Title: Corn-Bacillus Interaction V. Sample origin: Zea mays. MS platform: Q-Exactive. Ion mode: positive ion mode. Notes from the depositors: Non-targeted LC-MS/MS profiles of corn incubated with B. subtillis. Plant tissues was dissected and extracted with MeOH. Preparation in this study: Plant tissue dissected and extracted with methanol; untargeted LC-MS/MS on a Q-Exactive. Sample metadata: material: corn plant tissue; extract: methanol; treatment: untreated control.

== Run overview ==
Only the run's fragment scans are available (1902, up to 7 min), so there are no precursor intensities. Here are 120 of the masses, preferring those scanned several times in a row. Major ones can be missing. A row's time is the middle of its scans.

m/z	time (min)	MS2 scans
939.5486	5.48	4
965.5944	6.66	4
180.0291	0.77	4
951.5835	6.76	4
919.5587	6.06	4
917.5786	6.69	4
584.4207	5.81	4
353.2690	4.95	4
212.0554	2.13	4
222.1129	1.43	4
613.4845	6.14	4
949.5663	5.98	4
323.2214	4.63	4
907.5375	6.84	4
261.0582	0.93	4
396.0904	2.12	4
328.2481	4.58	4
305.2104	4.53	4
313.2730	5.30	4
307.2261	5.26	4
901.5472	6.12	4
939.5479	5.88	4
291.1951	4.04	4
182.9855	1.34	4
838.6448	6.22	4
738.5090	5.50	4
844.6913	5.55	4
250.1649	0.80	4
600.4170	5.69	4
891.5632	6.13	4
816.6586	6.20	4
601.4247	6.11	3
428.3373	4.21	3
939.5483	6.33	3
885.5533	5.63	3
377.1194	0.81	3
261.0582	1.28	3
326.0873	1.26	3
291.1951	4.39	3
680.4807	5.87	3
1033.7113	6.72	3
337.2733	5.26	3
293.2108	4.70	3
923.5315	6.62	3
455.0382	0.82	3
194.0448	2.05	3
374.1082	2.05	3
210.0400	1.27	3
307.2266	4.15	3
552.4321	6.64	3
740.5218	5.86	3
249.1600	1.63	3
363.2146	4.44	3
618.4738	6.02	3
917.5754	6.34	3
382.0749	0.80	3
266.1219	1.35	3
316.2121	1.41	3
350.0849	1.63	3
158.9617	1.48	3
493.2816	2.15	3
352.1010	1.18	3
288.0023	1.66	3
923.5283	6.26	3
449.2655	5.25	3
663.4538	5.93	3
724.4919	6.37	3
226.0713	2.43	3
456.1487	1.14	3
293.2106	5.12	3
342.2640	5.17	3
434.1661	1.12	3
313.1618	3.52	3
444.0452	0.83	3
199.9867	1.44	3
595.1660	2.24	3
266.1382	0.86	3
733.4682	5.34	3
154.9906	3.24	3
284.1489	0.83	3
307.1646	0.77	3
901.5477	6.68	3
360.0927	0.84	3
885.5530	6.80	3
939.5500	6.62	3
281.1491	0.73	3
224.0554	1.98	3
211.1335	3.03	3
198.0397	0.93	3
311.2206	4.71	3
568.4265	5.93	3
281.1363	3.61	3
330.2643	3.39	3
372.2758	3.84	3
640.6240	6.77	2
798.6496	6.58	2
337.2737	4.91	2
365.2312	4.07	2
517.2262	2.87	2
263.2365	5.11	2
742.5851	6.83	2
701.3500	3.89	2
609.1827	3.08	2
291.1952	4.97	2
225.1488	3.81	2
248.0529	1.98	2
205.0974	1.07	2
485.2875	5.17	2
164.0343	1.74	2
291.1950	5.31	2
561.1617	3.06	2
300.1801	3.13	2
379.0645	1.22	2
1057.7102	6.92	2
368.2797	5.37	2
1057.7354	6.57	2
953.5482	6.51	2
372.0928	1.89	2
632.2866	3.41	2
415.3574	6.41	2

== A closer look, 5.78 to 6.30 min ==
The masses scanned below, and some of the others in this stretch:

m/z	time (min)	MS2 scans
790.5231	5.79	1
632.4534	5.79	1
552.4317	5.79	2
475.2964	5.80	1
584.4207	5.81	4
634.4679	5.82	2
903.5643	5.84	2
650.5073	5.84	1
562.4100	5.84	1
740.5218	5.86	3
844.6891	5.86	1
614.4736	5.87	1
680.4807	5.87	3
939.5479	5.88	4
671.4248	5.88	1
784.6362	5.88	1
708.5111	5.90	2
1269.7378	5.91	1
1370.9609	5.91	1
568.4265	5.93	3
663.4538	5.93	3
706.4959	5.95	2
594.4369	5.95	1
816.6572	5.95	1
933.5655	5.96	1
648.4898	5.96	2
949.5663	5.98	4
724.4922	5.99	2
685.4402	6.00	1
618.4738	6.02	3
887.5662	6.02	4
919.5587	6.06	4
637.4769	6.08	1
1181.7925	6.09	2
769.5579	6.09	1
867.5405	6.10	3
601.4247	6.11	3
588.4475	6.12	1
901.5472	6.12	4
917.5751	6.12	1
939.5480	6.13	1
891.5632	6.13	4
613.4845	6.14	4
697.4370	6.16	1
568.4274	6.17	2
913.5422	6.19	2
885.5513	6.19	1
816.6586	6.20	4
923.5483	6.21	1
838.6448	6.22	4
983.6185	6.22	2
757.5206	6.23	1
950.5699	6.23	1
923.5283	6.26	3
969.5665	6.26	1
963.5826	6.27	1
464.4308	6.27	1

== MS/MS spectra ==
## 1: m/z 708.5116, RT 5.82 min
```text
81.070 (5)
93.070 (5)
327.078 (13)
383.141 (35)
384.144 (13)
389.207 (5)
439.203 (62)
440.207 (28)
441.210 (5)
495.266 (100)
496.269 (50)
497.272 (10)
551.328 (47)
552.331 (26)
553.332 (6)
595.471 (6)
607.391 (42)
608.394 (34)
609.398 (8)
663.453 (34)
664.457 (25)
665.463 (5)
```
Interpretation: Losses from the precursor: C2H7N to 663.453. Fragments with one fitting formula: 93.070 C7H9+, 81.070 C6H9+. Candidate ion formulas, none certain: C37H76NO7P2+, score 0.09.

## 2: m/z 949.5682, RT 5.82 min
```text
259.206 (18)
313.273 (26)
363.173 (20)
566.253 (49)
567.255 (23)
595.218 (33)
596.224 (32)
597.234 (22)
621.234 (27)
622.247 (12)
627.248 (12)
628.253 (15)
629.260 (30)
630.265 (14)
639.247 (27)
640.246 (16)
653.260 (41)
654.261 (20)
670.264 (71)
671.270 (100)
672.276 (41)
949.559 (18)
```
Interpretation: No confident match or formula.

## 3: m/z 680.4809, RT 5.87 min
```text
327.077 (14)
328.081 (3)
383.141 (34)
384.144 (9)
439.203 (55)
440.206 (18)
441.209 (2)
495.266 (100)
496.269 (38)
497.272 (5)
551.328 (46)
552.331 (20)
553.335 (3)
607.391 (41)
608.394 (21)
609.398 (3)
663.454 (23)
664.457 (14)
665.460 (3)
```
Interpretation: Likely Tris(2,4-di-tert-butylphenyl)phosphate, CC(C)(C)c1ccc(OP(=O)(Oc2ccc(C(C)(C)C)cc2C(C)(C)C)Oc2ccc(C(C)(C)C)cc2C(C)(C)C)c(C(C)(C)C)c1 (C42H63O4P, [M+NH4]+). Estimated probability 0.86.
Peaks:
  327.077 C18H16O4P+
  383.141 C22H24O4P+
  439.203 C26H32O4P+
  495.266 C30H40O4P+
  551.328 C34H48O4P+
  607.391 C38H56O4P+ (C4H11N lost)
  663.454 C42H64O4P+ (NH3 lost)
Chance of each structure for C42H63O4P [M+NH4]+:
  Tris(2,4-di-tert-butylphenyl)phosphate, CC(C)(C)c1ccc(OP(=O)(Oc2ccc(C(C)(C)C)cc2C(C)(C)C)Oc2ccc(C(C)(C)C)cc2C(C)(C)C)c(C(C)(C)C)c1: 0.86
  something else: 0.14

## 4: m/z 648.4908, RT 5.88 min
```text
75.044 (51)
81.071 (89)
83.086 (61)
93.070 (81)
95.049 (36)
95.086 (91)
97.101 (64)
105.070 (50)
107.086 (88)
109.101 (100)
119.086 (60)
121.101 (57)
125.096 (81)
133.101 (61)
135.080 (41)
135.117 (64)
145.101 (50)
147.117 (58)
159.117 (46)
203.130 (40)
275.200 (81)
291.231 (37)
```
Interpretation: Fragments with one fitting formula: 159.117 C12H15+, 147.117 C11H15+, 145.101 C11H13+, 135.117 C10H15+, 133.101 C10H13+, 119.086 C9H11+, 109.101 C8H13+, 107.086 C8H11+, 105.070 C8H9+, 97.101 C7H13+, 95.086 C7H11+, 93.070 C7H9+, 83.086 C6H11+, 81.071 C6H9+, 75.044 C3H7O2+.

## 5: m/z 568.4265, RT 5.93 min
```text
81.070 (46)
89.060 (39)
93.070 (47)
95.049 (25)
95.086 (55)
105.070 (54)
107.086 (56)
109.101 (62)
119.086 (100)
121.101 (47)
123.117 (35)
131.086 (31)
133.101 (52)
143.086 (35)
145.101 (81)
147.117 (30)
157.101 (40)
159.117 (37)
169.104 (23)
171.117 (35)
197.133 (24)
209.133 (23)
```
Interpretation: Best ion formula, uncertain: C40H55O2+. The selected precursor is its M+1 isotope peak. Estimated probability 0.59.

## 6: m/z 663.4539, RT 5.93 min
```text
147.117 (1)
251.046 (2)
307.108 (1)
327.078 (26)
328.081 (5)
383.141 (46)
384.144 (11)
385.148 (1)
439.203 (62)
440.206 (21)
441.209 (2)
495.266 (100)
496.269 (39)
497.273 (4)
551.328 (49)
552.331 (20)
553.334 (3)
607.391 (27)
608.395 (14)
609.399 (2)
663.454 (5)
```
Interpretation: Appears at about the same time as scan 3, and together they fit one molecule, C42H63O4P, as [M+NH4]+ there and [M+H]+ here. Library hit: Tris(2,4-di-tert-butylphenyl)phosphate; C42H63O4P; [M+H]+; CC(C)(C)c1ccc(OP(=O)(Oc2ccc(C(C)(C)C)cc2C(C)(C)C)Oc2ccc(C(C)(C)C)cc2C(C)(C)C)c(C(C)(C)C)c1. Belongs to Organic phosphoric acids and derivatives.
Peaks:
  327.078 C18H16O4P+
  383.141 C22H24O4P+
  439.203 C26H32O4P+
  495.266 C30H40O4P+
  551.328 C34H48O4P+
  607.391 C38H56O4P+ (C4H8 lost)
  663.454 C42H64O4P+ (precursor)

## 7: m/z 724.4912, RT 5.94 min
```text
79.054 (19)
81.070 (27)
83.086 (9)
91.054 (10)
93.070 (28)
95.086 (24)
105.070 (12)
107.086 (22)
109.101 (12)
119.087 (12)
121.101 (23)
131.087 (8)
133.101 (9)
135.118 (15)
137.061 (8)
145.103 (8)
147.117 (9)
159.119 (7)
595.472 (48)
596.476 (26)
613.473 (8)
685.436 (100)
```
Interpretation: Best ion formula, uncertain: C38H72NNaO8P+. Another ion of the same compound would help confirm this. Estimated probability 0.65.
Peaks:
  79.054 C6H7+
  81.070 C6H9+
  83.086 C6H11+
  91.054 C7H7+
  93.070 C7H9+
  95.086 C7H11+
  105.070 C8H9+
  107.086 C8H11+
  109.101 C8H13+
  133.101 C10H13+
  147.117 C11H15+
  596.476 C33H68NNaO4P+
  613.473 C37H67NaO3P+

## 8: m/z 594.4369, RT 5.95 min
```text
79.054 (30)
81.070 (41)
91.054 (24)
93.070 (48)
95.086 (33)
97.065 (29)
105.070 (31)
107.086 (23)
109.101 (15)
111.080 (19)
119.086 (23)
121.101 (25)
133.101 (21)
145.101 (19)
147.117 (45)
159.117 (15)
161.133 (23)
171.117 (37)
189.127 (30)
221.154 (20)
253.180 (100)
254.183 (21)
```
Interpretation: Best ion formula, uncertain: C34H60NO7+. Estimated probability 0.59.
Peaks:
  79.054 C6H7+
  81.070 C6H9+
  91.054 C7H7+
  93.070 C7H9+
  95.086 C7H11+
  97.065 C6H9O+
  105.070 C8H9+
  107.086 C8H11+
  109.101 C8H13+
  111.080 C7H11O+
  119.086 C9H11+
  133.101 C10H13+
  145.101 C11H13+
  147.117 C11H15+
  159.117 C12H15+
  161.133 C12H17+
  171.117 C13H15+
  189.127 C13H17O+
  221.154 C14H21O2+
  253.180 C15H25O3+

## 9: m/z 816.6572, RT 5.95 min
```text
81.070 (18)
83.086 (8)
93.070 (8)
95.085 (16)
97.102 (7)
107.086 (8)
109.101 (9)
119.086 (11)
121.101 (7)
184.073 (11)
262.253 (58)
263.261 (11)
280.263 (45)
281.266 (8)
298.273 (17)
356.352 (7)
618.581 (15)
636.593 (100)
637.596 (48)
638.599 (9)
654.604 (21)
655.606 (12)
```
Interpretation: Ion C46H90NO10+, likely [M+H]+ of C46H89NO10; structure open. Estimated probability 0.85.
Peaks:
  81.070 C6H9+
  83.086 C6H11+
  93.070 C7H9+
  95.085 C7H11+
  97.102 C7H13+
  107.086 C8H11+
  109.101 C8H13+
  119.086 C9H11+
  262.253 C18H32N+
  280.263 C18H34NO+
  298.273 C18H36NO2+
  356.352 C22H46NO2+
  618.581 C40H76NO3+
  636.593 C40H78NO4+
  654.604 C40H80NO5+
  655.606 C44H79O3+

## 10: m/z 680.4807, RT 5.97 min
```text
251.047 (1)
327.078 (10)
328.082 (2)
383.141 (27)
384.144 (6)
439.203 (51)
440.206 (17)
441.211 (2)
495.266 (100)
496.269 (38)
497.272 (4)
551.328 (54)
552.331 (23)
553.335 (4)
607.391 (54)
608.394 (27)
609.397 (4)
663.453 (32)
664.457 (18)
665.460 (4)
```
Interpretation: Likely Tris(2,4-di-tert-butylphenyl)phosphate, CC(C)(C)c1ccc(OP(=O)(Oc2ccc(C(C)(C)C)cc2C(C)(C)C)Oc2ccc(C(C)(C)C)cc2C(C)(C)C)c(C(C)(C)C)c1 (C42H63O4P, [M+NH4]+). Estimated probability 0.86. Class: Organic phosphoric acids and derivatives.
Peaks:
  327.078 C18H16O4P+
  383.141 C22H24O4P+
  439.203 C26H32O4P+
  495.266 C30H40O4P+
  551.328 C34H48O4P+
  607.391 C38H56O4P+ (C4H11N lost)
  663.453 C42H64O4P+ (NH3 lost)
Chance of each structure for C42H63O4P [M+NH4]+:
  Tris(2,4-di-tert-butylphenyl)phosphate, CC(C)(C)c1ccc(OP(=O)(Oc2ccc(C(C)(C)C)cc2C(C)(C)C)Oc2ccc(C(C)(C)C)cc2C(C)(C)C)c(C(C)(C)C)c1: 0.86
  something else: 0.14

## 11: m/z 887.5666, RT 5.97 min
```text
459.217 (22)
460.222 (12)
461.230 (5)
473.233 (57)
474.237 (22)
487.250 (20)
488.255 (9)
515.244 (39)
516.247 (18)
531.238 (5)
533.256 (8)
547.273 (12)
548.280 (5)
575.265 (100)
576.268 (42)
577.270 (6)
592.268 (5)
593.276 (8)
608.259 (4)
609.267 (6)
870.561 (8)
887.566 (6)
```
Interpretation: Best ion formula, uncertain: C55H75N4O6+. Estimated probability 0.68.
Peaks:
  460.222 C27H30N3O4+
  461.230 C29H33O5+
  531.238 C33H31N4O3+
  533.256 C33H33N4O3+
  547.273 C34H35N4O3+
  548.280 C36H38NO4+
  575.265 C35H35N4O4+
  592.268 C37H38NO6+
  593.276 C35H37N4O5+
  887.566 C55H75N4O6+ (precursor)

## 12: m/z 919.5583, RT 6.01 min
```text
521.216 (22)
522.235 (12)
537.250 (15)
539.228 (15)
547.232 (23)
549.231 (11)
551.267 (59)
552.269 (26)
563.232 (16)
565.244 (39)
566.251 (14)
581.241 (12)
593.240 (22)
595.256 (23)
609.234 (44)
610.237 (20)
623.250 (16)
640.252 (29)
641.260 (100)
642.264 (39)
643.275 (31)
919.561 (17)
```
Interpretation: Best ion formula, uncertain: C55H75N4O8+. Estimated probability 0.59.
Peaks:
  522.235 C29H34N2O7+•
  539.228 C31H31N4O5+
  563.232 C33H31N4O5+
  565.244 C33H33N4O5+
  581.241 C33H33N4O6+
  593.240 C34H33N4O6+
  595.256 C34H35N4O6+
  609.234 C34H33N4O7+
  623.250 C35H35N4O7+
  640.252 C35H36N4O8+•
  641.260 C35H37N4O8+
  643.275 C35H39N4O8+
  919.561 C55H75N4O8+ (precursor)

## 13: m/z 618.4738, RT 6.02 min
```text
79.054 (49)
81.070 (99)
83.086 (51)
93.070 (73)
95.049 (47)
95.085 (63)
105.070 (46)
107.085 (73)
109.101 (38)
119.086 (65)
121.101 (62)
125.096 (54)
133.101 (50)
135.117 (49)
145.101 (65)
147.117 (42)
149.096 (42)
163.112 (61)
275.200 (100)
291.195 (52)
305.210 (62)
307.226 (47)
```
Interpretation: Candidate ion formulas, none certain: C37H64NO6+, score 0.63. The first would be C37H60O6 as [M+NH4]+. If C37H64NO6+: assigned product ions: 307.226 C19H31O3+, 305.210 C19H29O3+, 291.195 C18H27O3+, 275.200 C18H27O2+, 163.112 C11H15O+, 149.096 C10H13O+, 147.117 C11H15+, 145.101 C11H13+, 135.117 C10H15+, 133.101 C10H13+, 125.096 C8H13O+, 119.086 C9H11+, 109.101 C8H13+, 107.085 C8H11+, 105.070 C8H9+, 95.085 C7H11+, 95.049 C6H7O+, 93.070 C7H9+, 83.086 C6H11+, 81.070 C6H9+, 79.054 C6H7+.

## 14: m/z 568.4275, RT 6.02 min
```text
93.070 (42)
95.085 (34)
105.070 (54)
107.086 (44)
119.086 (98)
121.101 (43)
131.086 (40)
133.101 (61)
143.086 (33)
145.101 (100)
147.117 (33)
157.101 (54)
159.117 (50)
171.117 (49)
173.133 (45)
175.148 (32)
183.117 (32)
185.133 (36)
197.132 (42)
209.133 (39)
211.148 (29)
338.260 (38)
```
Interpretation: Fragments with one fitting formula: 173.133 C13H17+, 171.117 C13H15+, 159.117 C12H15+, 157.101 C12H13+, 147.117 C11H15+, 145.101 C11H13+, 143.086 C11H11+, 133.101 C10H13+, 131.086 C10H11+, 119.086 C9H11+, 107.086 C8H11+, 105.070 C8H9+, 95.085 C7H11+, 93.070 C7H9+. Candidate ion formulas, none certain: C36H59NO2P+, score 0.10.

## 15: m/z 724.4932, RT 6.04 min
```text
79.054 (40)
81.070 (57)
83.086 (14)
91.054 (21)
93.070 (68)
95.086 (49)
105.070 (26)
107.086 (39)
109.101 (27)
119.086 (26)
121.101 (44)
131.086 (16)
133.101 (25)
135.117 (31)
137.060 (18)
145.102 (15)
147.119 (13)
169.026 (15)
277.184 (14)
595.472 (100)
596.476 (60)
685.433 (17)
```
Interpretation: Best ion formula, uncertain: C40H71NO8P+. Estimated probability 0.86.
Peaks:
  79.054 C6H7+
  81.070 C6H9+
  83.086 C6H11+
  91.054 C7H7+
  93.070 C7H9+
  95.086 C7H11+
  105.070 C8H9+
  107.086 C8H11+
  109.101 C8H13+
  119.086 C9H11+
  131.086 C10H11+
  133.101 C10H13+
  135.117 C10H15+
  137.060 C8H9O2+
  145.102 C11H13+
  169.026 C4H10O5P+
  277.184 C20H23N+•

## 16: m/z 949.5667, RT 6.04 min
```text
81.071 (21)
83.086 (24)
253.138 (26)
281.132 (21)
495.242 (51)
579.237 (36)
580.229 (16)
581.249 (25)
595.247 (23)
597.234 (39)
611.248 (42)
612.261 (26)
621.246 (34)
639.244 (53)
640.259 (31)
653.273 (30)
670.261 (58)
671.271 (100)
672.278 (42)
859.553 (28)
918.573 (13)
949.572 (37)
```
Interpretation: Fragments with one fitting formula: 83.086 C6H11+, 81.071 C6H9+.

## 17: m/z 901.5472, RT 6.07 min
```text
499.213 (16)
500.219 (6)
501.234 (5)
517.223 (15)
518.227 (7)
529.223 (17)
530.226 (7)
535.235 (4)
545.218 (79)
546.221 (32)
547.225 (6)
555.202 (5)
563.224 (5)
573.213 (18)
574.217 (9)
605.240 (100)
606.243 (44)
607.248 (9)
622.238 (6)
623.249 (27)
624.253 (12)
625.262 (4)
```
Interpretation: Ion C55H73N4O7+, likely [M+H]+ of C55H72N4O7; structure open. Estimated probability 0.83. Class: Tetrapyrroles and derivatives. A better scan would help confirm this.
Peaks:
  501.234 C25H33N4O7+
  535.235 C32H31N4O4+
  545.218 C33H29N4O4+
  573.213 C34H29N4O5+
  605.240 C35H33N4O6+
  623.249 C35H35N4O7+
  625.262 C35H37N4O7+
Chance of each structure for C55H72N4O7 [M+H]+:
  C=Cc1c(C)c2cc3nc(c4c5[nH]c(cc6nc(cc1[nH]2)C(C=O)=C6CC)c(C)c5C(=O)C4(O)C(=O)OC)C(CCC(=O)OCC=C(C)CCCC(C)CCCC(C)CCCC(C)C)C3C: 0.20
  something else: 0.80

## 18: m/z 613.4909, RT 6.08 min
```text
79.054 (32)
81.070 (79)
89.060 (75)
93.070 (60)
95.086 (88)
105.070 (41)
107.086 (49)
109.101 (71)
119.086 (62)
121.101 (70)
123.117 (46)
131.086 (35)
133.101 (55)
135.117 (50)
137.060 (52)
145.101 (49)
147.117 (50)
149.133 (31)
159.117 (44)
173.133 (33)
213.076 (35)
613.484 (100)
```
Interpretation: Fragments with one fitting formula: 173.133 C13H17+, 159.117 C12H15+, 149.133 C11H17+, 147.117 C11H15+, 145.101 C11H13+, 135.117 C10H15+, 133.101 C10H13+, 131.086 C10H11+, 123.117 C9H15+, 119.086 C9H11+, 109.101 C8H13+, 107.086 C8H11+, 105.070 C8H9+, 95.086 C7H11+, 93.070 C7H9+, 89.060 C4H9O2+, 81.070 C6H9+, 79.054 C6H7+. Possible markers: 89.060 (polyethylene glycol unit). Candidate ion formulas, none certain: C38H65N2O4+, score 0.12.

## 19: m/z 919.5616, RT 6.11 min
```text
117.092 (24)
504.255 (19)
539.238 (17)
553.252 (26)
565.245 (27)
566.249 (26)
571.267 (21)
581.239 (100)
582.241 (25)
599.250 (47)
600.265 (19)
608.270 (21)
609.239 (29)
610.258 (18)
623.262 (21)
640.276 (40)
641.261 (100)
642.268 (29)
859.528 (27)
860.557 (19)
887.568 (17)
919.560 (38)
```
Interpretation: Unassigned.

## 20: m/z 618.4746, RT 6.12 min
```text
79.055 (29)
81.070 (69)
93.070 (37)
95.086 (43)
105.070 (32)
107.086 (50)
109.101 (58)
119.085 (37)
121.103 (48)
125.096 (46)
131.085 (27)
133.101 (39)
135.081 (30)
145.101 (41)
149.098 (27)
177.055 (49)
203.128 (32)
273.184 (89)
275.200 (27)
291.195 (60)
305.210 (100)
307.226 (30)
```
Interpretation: Candidate ion formulas, none certain: C37H64NO6+, score 0.52. If C37H64NO6+: assigned product ions: 307.226 C19H31O3+, 305.210 C19H29O3+, 291.195 C18H27O3+, 275.200 C18H27O2+, 273.184 C18H25O2+, 203.128 C10H19O4+, 177.055 C10H9O3+, 145.101 C11H13+, 135.081 C9H11O+, 133.101 C10H13+, 131.085 C10H11+, 125.096 C8H13O+, 119.085 C9H11+, 109.101 C8H13+, 107.086 C8H11+, 105.070 C8H9+, 95.086 C7H11+, 93.070 C7H9+, 81.070 C6H9+, 79.055 C6H7+.

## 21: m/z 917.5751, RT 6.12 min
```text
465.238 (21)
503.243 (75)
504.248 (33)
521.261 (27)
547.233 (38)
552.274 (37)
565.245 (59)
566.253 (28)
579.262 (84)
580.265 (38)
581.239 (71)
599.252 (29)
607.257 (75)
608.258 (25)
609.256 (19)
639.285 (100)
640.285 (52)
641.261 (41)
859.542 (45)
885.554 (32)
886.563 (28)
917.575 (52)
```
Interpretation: No confident match or formula.

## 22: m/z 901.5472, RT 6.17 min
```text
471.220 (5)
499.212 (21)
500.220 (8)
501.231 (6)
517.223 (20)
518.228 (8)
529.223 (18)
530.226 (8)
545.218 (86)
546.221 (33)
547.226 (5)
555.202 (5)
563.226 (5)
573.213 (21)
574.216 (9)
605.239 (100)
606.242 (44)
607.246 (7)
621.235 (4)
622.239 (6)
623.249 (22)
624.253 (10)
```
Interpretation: Ion C55H73N4O7+, likely [M+H]+ of C55H72N4O7; structure open. Estimated probability 0.80. Class: Tetrapyrroles and derivatives.
Peaks:
  501.231 C32H29N4O2+
  545.218 C33H29N4O4+
  563.226 C33H31N4O5+
  573.213 C34H29N4O5+
  605.239 C35H33N4O6+
  621.235 C35H33N4O7+
  623.249 C35H35N4O7+

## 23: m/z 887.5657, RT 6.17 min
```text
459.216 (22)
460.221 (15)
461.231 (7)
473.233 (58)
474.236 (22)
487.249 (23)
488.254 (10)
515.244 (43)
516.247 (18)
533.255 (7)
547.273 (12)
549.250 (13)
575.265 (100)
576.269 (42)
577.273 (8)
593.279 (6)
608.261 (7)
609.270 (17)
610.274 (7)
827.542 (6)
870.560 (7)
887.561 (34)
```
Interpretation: Best ion formula, uncertain: C55H75N4O6+. Estimated probability 0.68.
Peaks:
  460.221 C27H30N3O4+
  461.231 C29H33O5+
  533.255 C33H33N4O3+
  547.273 C34H35N4O3+
  549.250 C33H33N4O4+
  575.265 C35H35N4O4+
  593.279 C35H37N4O5+
  609.270 C35H37N4O6+
  887.561 C55H75N4O6+ (precursor)

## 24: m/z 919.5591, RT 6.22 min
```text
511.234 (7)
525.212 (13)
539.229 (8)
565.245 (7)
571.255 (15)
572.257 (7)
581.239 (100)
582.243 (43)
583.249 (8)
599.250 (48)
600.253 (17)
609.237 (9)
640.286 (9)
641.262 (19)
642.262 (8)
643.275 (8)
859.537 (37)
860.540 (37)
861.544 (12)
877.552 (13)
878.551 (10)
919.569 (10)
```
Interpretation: Best ion formula, uncertain: C55H75N4O8+. Another ion of the same compound would help confirm this. Estimated probability 0.63.
Peaks:
  525.212 C30H29N4O5+
  539.229 C31H31N4O5+
  565.245 C33H33N4O5+
  571.255 C32H35N4O6+
  581.239 C33H33N4O6+
  599.250 C33H35N4O7+
  609.237 C34H33N4O7+
  641.262 C35H37N4O8+
  643.275 C35H39N4O8+
  859.537 C53H71N4O6+ (C2H4O2 lost)
  860.540 C53H72N4O6+•
  877.552 C53H73N4O7+ (C2H2O lost)

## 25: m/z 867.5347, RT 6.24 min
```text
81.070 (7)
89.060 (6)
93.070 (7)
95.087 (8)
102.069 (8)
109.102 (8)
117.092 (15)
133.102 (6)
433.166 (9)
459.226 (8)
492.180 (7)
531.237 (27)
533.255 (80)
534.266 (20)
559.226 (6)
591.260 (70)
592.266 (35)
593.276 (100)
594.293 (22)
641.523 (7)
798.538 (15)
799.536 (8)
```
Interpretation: Fragments with one fitting formula: 117.092 C6H13O2+, 109.102 C8H13+, 93.070 C7H9+, 89.060 C4H9O2+, 81.070 C6H9+.

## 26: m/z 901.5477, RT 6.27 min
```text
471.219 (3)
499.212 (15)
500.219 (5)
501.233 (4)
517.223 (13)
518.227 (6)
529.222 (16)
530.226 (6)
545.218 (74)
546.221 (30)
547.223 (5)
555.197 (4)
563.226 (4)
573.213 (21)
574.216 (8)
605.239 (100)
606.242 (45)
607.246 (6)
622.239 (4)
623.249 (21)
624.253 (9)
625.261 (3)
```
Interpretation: Ion C55H73N4O7+, likely [M+H]+ of C55H72N4O7; structure open. Estimated probability 0.80. Class: Tetrapyrroles and derivatives.
Peaks:
  545.218 C33H29N4O4+
  563.226 C33H31N4O5+
  573.213 C34H29N4O5+
  605.239 C35H33N4O6+
  623.249 C35H35N4O7+

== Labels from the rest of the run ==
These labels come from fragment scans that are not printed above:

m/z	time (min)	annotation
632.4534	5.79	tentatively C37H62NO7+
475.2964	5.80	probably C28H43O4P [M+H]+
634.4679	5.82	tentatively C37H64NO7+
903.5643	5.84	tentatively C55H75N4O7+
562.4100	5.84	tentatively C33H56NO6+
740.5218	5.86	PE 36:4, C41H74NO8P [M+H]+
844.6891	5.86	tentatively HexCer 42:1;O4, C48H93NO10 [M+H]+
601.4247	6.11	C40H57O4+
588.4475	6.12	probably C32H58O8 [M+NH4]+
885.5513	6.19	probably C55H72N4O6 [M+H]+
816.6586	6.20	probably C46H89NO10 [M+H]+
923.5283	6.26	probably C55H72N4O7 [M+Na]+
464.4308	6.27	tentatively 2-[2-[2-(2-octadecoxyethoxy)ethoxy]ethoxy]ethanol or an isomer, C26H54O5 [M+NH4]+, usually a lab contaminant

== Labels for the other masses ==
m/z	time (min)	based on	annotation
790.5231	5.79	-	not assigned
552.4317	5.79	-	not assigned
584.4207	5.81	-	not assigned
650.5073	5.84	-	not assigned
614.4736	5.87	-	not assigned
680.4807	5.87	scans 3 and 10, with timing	probably [M+NH4]+ of the molecule that gives 663.4538 (putatively Tris(2,4-di-tert-butylphenyl)phosphate), usually a lab contaminant
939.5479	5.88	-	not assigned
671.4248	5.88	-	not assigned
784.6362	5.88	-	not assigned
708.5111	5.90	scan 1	not assigned
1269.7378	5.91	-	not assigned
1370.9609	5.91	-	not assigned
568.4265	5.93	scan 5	perhaps an isotope peak of C40H55O2+
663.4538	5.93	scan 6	putatively Tris(2,4-di-tert-butylphenyl)phosphate, C42H63O4P [M+H]+, usually a lab contaminant
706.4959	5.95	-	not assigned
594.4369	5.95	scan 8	tentatively C34H60NO7+
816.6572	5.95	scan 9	probably C46H89NO10 [M+H]+
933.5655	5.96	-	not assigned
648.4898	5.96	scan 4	not assigned
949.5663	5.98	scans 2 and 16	not assigned
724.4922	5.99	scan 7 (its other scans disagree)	tentatively C38H72NNaO8P+
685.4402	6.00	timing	probably [M+Na]+ of the molecule that gives 663.4538 (putatively Tris(2,4-di-tert-butylphenyl)phosphate), usually a lab contaminant
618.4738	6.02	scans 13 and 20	not assigned
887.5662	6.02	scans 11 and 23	tentatively C55H75N4O6+
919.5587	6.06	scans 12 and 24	tentatively C55H75N4O8+
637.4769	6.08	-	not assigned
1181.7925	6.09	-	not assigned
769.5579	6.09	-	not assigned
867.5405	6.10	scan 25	not assigned
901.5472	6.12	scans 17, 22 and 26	probably C55H72N4O7 [M+H]+
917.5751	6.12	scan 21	not assigned
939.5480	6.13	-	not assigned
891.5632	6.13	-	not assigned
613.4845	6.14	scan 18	not assigned
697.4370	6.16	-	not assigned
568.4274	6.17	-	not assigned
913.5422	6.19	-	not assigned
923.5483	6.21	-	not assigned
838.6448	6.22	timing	probably [M+Na]+ of the molecule that gives 816.6586 (C46H89NO10)
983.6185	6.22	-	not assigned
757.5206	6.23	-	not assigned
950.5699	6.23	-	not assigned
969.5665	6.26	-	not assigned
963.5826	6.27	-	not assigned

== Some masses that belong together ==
- At 5.93 min, 3 masses probably come from one molecule, putatively Tris(2,4-di-tert-butylphenyl)phosphate (C42H63O4P), usually a lab contaminant: 663.4538 [M+H]+, 685.4402 [M+Na]+ and 680.4807 [M+NH4]+.
- At 6.20 min, 2 masses probably come from one molecule, C46H89NO10: 816.6586 [M+H]+ and 838.6448 [M+Na]+.